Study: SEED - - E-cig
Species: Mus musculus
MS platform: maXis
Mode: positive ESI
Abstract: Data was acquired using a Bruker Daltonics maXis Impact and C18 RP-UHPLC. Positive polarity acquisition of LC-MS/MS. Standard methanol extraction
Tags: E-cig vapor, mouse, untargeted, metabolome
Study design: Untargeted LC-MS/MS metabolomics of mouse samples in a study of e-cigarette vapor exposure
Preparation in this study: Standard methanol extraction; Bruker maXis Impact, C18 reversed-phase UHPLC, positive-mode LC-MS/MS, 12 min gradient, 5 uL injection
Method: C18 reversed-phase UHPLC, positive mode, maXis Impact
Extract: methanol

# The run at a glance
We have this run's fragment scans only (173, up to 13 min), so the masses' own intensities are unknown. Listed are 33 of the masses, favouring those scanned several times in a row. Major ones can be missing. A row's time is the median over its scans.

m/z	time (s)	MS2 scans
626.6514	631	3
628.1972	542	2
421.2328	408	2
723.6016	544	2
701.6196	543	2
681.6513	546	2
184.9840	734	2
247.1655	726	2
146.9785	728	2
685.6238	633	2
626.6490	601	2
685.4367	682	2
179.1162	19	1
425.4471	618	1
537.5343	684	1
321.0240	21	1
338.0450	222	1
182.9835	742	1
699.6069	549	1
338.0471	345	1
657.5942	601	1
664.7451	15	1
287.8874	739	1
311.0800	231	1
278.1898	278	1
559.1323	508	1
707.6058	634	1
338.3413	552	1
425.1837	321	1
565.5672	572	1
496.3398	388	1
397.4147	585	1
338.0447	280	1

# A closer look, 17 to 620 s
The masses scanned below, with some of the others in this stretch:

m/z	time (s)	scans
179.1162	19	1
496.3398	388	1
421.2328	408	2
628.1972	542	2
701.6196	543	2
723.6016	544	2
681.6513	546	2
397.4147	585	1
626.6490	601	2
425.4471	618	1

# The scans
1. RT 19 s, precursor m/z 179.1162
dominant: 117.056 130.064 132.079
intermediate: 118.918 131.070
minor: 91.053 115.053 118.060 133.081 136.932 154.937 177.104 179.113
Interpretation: The ion is C10H15N2O+. Likely class: Pyridines and derivatives.
Assigned peaks:
132.079 = C9H10N+ (CH5NO lost)
130.064 = C9H8N+
115.053 = C9H7+
91.053 = C7H7+ (C3H8N2O lost)

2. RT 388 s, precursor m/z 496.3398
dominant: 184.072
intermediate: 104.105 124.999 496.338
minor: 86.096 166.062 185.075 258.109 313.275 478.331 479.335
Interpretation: Level 3: LPC 16:0 | C24H50NO7P | [M+H]+. The spectrum gives chain length, not branching or attachment site.
Assigned peaks:
496.338 = C24H51NO7P+ (precursor)
478.331 = C24H49NO6P+ (H2O lost)
184.072 = C5H15NO4P+
124.999 = C2H6O4P+

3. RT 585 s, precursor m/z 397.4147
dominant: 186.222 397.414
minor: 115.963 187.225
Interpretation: The ion is C25H53N2O+. Likely class: Organic carbonic acids and derivatives.
Assigned peaks:
397.414 = C25H53N2O+ (precursor)
186.222 = C12H28N+
Candidates for C25H52N2O [M+H]+, with the chance of each:
1,3-didodecylurea, CCCCCCCCCCCCNC(=O)NCCCCCCCCCCCC, p=0.12
none of these, p=0.88

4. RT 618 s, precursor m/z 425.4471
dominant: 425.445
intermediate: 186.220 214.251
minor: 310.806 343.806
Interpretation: The ion is C27H57N2O+.
Assigned peaks:
425.445 = C27H57N2O+ (precursor)
214.251 = C14H32N+
186.220 = C12H28N+
Candidates for C27H56N2O [M+H]+, with the chance of each:
1-dodecyl-3-tetradecylurea, CCCCCCCCCCCCCCNC(=O)NCCCCCCCCCCCC, p=0.11
none of these, p=0.89

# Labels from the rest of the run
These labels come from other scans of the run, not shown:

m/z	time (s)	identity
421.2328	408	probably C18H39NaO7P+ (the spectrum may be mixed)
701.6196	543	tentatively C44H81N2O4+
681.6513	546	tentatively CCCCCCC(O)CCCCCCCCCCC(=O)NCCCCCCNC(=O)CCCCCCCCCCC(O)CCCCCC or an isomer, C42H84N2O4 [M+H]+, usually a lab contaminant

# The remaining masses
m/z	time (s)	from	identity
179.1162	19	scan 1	C10H15N2O+
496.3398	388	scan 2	LPC 16:0, C24H50NO7P [M+H]+
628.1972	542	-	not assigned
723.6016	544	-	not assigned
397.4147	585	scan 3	C25H53N2O+
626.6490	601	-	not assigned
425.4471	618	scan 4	C27H57N2O+